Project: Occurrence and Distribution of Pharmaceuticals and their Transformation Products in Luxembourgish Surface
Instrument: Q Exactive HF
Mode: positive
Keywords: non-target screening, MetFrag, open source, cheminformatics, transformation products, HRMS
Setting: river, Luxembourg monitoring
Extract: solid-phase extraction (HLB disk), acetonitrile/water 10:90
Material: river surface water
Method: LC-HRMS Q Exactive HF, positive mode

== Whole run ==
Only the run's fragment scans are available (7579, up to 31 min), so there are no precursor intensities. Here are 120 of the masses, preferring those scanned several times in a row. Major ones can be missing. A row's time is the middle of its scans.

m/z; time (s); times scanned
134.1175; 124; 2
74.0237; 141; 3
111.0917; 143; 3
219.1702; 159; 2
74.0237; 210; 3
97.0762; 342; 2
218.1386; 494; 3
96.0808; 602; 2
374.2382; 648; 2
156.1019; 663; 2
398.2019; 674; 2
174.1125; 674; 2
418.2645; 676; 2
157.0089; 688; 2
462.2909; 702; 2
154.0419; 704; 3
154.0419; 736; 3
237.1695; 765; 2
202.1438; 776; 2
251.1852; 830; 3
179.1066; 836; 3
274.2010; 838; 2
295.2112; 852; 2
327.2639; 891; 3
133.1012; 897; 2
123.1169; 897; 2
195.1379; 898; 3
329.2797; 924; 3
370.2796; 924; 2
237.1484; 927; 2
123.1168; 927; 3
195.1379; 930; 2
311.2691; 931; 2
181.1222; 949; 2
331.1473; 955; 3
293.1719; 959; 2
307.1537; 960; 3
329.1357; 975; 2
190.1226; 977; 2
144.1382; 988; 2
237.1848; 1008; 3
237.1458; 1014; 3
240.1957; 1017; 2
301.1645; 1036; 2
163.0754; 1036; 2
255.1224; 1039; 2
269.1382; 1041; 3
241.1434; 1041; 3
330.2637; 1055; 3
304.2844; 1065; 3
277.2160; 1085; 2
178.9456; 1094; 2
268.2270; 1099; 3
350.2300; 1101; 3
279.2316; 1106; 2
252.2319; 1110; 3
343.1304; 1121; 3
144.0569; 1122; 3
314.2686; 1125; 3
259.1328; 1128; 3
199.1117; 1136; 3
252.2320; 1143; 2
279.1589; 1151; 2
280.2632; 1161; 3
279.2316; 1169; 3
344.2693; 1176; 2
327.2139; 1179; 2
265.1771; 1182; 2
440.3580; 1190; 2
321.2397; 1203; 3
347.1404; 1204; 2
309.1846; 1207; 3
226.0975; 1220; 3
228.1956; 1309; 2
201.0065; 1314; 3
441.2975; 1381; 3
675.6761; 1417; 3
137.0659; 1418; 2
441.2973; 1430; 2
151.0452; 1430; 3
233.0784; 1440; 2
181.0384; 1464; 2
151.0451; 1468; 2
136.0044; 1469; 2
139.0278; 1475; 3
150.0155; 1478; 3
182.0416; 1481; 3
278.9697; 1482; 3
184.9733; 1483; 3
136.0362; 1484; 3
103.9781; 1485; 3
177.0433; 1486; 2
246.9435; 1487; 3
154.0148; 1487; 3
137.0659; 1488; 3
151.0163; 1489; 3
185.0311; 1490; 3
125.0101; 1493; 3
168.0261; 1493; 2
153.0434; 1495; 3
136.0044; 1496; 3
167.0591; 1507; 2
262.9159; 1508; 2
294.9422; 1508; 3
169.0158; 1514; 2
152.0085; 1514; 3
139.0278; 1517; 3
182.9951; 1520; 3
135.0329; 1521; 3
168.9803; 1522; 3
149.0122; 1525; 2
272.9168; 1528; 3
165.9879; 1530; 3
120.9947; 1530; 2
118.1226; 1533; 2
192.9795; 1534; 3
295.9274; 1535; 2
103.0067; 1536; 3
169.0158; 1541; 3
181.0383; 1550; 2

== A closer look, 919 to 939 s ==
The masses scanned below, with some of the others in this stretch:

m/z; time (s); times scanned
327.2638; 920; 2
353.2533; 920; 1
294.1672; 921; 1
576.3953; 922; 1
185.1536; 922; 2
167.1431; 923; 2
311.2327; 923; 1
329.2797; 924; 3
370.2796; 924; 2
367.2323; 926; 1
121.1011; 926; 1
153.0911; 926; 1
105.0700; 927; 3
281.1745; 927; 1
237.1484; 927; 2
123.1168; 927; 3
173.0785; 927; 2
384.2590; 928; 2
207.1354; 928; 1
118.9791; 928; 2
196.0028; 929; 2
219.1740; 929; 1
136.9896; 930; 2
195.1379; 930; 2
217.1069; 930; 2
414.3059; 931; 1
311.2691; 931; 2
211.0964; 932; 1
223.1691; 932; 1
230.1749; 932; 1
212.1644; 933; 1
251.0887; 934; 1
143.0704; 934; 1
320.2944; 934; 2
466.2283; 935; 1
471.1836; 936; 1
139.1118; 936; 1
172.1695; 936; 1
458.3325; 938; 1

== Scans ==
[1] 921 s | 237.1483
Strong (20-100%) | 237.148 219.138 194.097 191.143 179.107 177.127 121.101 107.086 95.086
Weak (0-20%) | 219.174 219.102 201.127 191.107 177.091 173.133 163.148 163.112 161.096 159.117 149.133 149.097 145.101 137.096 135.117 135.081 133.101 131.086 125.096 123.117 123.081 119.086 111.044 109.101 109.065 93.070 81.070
Ion C14H21O3+, likely [M+H]+ of C14H20O3; structure open. (p = 0.77).
Peaks: 237.148 precursor; 219.138 C14H19O2+; 201.127 C14H17O+; 191.143 C13H19O+; 191.107 C12H15O2+; 179.107 C11H15O2+; 177.127 C12H17O+; 177.091 C11H13O2+; 173.133 C13H17+; 163.148 C12H19+; 163.112 C11H15O+; 161.096 C11H13O+; 159.117 C12H15+; 149.133 C11H17+; 149.097 C10H13O+; 145.101 C11H13+; 137.096 C9H13O+; 135.117 C10H15+; 135.081 C9H11O+; 133.101 C10H13+; 131.086 C10H11+; 125.096 C8H13O+; 123.117 C9H15+; 123.081 C8H11O+; 121.101 C9H13+; 119.086 C9H11+; 111.044 C6H7O2+; 109.101 C8H13+; 109.065 C7H9O+; 107.086 C8H11+; 95.086 C7H11+; 93.070 C7H9+; 81.070 C6H9+

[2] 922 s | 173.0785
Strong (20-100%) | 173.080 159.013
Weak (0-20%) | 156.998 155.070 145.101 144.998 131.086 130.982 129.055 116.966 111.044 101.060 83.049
Best ion formula, uncertain: C6H14NaO4+. This ion alone may not settle the call.

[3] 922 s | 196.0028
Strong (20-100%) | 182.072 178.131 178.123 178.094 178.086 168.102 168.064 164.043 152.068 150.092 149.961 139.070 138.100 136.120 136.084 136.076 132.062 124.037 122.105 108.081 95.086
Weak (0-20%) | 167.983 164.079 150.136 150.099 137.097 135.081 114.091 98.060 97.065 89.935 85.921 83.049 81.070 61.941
Probably not a sample metabolite as such: iron adduct ion, FeC4H12O5+. A better scan would help confirm this. (p = 0.95)

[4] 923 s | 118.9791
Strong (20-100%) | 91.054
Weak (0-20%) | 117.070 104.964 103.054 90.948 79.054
Formula: undetermined. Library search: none.

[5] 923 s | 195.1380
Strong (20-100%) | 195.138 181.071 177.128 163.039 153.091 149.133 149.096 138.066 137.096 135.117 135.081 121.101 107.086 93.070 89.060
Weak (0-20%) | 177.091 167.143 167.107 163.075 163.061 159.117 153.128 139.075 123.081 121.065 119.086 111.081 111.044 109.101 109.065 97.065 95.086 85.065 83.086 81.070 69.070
Ion C12H19O2+, likely [M+H]+ of C12H18O2; structure open. (p = 0.86).
Peaks: 195.138 precursor; 177.128 C12H17O+; 167.143 C11H19O+; 167.107 C10H15O2+; 159.117 C12H15+; 153.128 C10H17O+; 153.091 C9H13O2+; 149.133 C11H17+; 149.096 C10H13O+; 139.075 C8H11O2+; 137.096 C9H13O+; 135.117 C10H15+; 135.081 C9H11O+; 123.081 C8H11O+; 121.101 C9H13+; 121.065 C8H9O+; 119.086 C9H11+; 111.081 C7H11O+; 111.044 C6H7O2+; 109.101 C8H13+; 109.065 C7H9O+; 107.086 C8H11+; 97.065 C6H9O+; 95.086 C7H11+; 93.070 C7H9+; 85.065 C5H9O+; 83.086 C6H11+; 81.070 C6H9+; 69.070 C5H9+

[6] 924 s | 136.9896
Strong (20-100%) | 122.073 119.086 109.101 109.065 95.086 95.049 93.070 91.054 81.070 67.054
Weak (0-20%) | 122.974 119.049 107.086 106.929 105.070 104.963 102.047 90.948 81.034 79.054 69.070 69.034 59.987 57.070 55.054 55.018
Probably not a sample metabolite as such: iron adduct ion, FeC2H9O3+. A better scan would help confirm this. (p = 0.95)

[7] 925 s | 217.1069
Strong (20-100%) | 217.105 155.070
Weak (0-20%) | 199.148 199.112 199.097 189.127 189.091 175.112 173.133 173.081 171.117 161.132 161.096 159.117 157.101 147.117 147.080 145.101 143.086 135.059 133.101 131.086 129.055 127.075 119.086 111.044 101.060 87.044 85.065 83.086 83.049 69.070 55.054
Candidate ion formulas, none certain: C10H17O5+, score 0.83. If right, neutral C10H16O5, [M+H]+. If C10H17O5+: fragments: 199.097 C10H15O4+, 173.081 C8H13O4+, 155.070 C8H11O3+, 129.055 C6H9O3+, 111.044 C6H7O2+, 101.060 C5H9O2+, 85.065 C5H9O+, 83.086 C6H11+, 83.049 C5H7O+, 69.070 C5H9+, 55.054 C4H7+. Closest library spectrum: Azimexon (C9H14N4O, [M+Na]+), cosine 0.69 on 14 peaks; too weak to name it.

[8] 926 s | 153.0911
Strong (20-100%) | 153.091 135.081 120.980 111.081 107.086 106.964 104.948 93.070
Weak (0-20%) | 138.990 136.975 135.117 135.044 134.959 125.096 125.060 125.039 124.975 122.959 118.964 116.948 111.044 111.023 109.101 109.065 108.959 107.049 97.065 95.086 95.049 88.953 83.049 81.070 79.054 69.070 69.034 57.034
The ion is C9H13O2+.

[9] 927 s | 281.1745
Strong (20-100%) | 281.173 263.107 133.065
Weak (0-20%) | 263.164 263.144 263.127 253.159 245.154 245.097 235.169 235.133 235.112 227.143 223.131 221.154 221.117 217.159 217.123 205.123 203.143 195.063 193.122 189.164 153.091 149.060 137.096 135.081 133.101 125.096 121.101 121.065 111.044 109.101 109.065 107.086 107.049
Losses from the precursor: H2O to 263.164, 2 H2O to 245.154. Candidate ion formulas, none certain: C16H25O4+, score 0.88. If C16H25O4+: fragments: 263.164 C16H23O3+, 245.154 C16H21O2+, 235.169 C15H23O2+, 235.133 C14H19O3+, 227.143 C16H19O+, 221.154 C14H21O2+, 217.159 C15H21O+, 217.123 C14H17O2+, 189.164 C14H21+, 149.060 C9H9O2+, 137.096 C9H13O+, 135.081 C9H11O+, 133.101 C10H13+, 133.065 C9H9O+, 109.101 C8H13+, 107.049 C7H7O+. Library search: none.

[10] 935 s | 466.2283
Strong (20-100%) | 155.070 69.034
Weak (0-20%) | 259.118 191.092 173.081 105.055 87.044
[M+NH4]+ of C20H32O11; best candidate, uncertain: CC(O)CC(=O)OC(C)CC(=O)OC(C)CC(=O)OC(C)CC(=O)OC(C)CC(=O)O. (p = 0.68). Class: Carboxylic acids and derivatives.
Peaks: 191.092 C8H15O5+; 173.081 C8H13O4+; 155.070 C8H11O3+; 105.055 C4H9O3+; 87.044 C4H7O2+; 69.034 C4H5O+
Possible structures for C20H32O11 [M+NH4]+ (probability): CC(O)CC(=O)OC(C)CC(=O)OC(C)CC(=O)OC(C)CC(=O)OC(C)CC(=O)O: 0.68; not listed: 0.32

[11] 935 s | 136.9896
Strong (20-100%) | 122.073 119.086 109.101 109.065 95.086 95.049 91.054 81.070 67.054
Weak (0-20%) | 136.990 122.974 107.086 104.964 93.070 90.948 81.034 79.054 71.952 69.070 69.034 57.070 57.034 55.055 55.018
Probably not a sample metabolite as such: iron adduct ion, FeC2H9O3+. A better scan would help confirm this. (p = 0.95)

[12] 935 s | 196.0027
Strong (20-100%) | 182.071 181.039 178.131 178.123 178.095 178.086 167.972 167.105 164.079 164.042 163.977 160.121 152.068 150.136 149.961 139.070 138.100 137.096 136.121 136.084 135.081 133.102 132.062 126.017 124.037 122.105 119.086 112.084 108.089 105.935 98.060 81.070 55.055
Probably not a sample metabolite as such: iron adduct ion, FeC4H12O5+. A better scan would help confirm this. (p = 0.95)

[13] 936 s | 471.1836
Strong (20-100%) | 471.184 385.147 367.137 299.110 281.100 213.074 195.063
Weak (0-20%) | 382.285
Appears at about the same time as scan 10, and the two masses fit one molecule, C20H32O11, as [M+NH4]+ there and [M+Na]+ here. Likely CC(O)CC(=O)OC(C)CC(=O)OC(C)CC(=O)OC(C)CC(=O)OC(C)CC(=O)O (C20H32O11, [M+Na]+). (p = 0.78).
Peaks: 471.184 precursor; 385.147 C16H26NaO9+; 367.137 C16H24NaO8+; 299.110 C12H20NaO7+; 281.100 C12H18NaO6+; 213.074 C8H14NaO5+; 195.063 C8H12NaO4+
Possible structures for C20H32O11 [M+Na]+ (probability): CC(O)CC(=O)OC(C)CC(=O)OC(C)CC(=O)OC(C)CC(=O)OC(C)CC(=O)O: 0.78; not listed: 0.22

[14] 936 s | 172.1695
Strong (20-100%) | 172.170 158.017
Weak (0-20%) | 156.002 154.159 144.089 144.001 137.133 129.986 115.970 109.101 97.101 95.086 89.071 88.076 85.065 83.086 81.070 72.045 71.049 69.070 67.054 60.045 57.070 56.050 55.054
Ion C10H22NO+, likely [M+H]+ of C10H21NO; structure open. (p = 0.77).
Peaks: 172.170 precursor; 154.159 C10H20N+; 137.133 C10H17+; 109.101 C8H13+; 97.101 C7H13+; 95.086 C7H11+; 83.086 C6H11+; 81.070 C6H9+; 72.045 C3H6NO+; 71.049 C4H7O+; 69.070 C5H9+; 67.054 C5H7+; 60.045 C2H6NO+; 56.050 C3H6N+; 55.054 C4H7+

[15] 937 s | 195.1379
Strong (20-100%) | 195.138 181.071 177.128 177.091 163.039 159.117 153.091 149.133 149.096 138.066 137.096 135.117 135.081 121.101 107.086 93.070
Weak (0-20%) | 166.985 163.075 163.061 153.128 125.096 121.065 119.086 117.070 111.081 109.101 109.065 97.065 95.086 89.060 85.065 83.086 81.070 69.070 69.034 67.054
Ion C12H19O2+, likely [M+H]+ of C12H18O2; structure open. (p = 0.86).
Peaks: 195.138 precursor; 177.128 C12H17O+; 159.117 C12H15+; 153.128 C10H17O+; 153.091 C9H13O2+; 149.133 C11H17+; 149.096 C10H13O+; 137.096 C9H13O+; 135.117 C10H15+; 135.081 C9H11O+; 125.096 C8H13O+; 121.101 C9H13+; 121.065 C8H9O+; 119.086 C9H11+; 117.070 C9H9+; 111.081 C7H11O+; 109.101 C8H13+; 109.065 C7H9O+; 107.086 C8H11+; 97.065 C6H9O+; 95.086 C7H11+; 93.070 C7H9+; 85.065 C5H9O+; 83.086 C6H11+; 81.070 C6H9+; 69.070 C5H9+; 69.034 C4H5O+; 67.054 C5H7+

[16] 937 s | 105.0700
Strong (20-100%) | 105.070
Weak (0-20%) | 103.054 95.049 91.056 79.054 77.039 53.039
The ion is C8H9+.

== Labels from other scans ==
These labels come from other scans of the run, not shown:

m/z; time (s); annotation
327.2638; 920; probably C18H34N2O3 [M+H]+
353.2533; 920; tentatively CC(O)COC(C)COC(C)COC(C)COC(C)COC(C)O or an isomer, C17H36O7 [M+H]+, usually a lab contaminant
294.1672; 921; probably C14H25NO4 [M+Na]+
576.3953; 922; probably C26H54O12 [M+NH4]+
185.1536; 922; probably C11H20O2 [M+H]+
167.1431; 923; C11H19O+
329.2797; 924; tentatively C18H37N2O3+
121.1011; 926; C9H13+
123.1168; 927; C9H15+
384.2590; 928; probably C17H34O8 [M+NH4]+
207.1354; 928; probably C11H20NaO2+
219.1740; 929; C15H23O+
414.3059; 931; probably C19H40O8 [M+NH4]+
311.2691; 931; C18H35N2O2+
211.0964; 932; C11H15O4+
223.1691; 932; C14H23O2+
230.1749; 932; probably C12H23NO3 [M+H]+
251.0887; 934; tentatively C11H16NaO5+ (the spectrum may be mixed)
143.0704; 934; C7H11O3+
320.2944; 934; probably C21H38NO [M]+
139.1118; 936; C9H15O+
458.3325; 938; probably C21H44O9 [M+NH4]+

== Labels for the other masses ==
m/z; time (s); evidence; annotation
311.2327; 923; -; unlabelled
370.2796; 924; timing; probably [M+NH4]+ of the molecule that gives 353.2533 (tentatively CC(O)COC(C)COC(C)COC(C)COC(C)COC(C)O or an isomer), usually a lab contaminant
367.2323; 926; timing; probably [M+H]+ of the molecule that gives 384.2590 (C17H34O8)
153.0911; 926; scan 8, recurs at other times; probably C9H13O2+ (perhaps background, or a peak's tail)
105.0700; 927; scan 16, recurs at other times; probably C8H9+ (perhaps background, or a peak's tail)
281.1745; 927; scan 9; unlabelled
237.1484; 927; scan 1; probably C14H20O3 [M+H]+
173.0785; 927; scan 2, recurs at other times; tentatively C6H14NaO4+ (perhaps background, or a peak's tail)
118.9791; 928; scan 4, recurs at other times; unlabelled (perhaps background, or a peak's tail)
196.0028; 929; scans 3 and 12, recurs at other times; probably an iron adduct ion (perhaps background, or a peak's tail)
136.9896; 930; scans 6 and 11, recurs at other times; probably an iron adduct ion (perhaps background, or a peak's tail)
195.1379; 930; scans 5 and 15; probably C12H18O2 [M+H]+
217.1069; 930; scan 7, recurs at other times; unlabelled (perhaps background, or a peak's tail)
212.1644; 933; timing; probably [M+NH4]+ of the molecule that gives 195.1379 (C12H18O2)
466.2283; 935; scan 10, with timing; probably [M+NH4]+ of the molecule that gives 471.1836 (C20H32O11)
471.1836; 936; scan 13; likely CC(O)CC(=O)OC(C)CC(=O)OC(C)CC(=O)OC(C)CC(=O)OC(C)CC(=O)O, C20H32O11 [M+Na]+
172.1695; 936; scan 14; probably C10H21NO [M+H]+

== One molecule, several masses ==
- At 920 s, 2 masses probably come from one molecule, tentatively CC(O)COC(C)COC(C)COC(C)COC(C)COC(C)O or an isomer (C17H36O7), usually a lab contaminant: 353.2533 [M+H]+ and 370.2796 [M+NH4]+.
- At 928 s, 2 masses probably come from one molecule, C17H34O8: 384.2590 [M+NH4]+ and 367.2323 [M+H]+.
- At 930 s, 2 masses probably come from one molecule, C12H18O2: 195.1379 [M+H]+ and 212.1644 [M+NH4]+.
- At 936 s, 2 masses probably come from one molecule, likely CC(O)CC(=O)OC(C)CC(=O)OC(C)CC(=O)OC(C)CC(=O)OC(C)CC(=O)O (C20H32O11): 471.1836 [M+Na]+ and 466.2283 [M+NH4]+.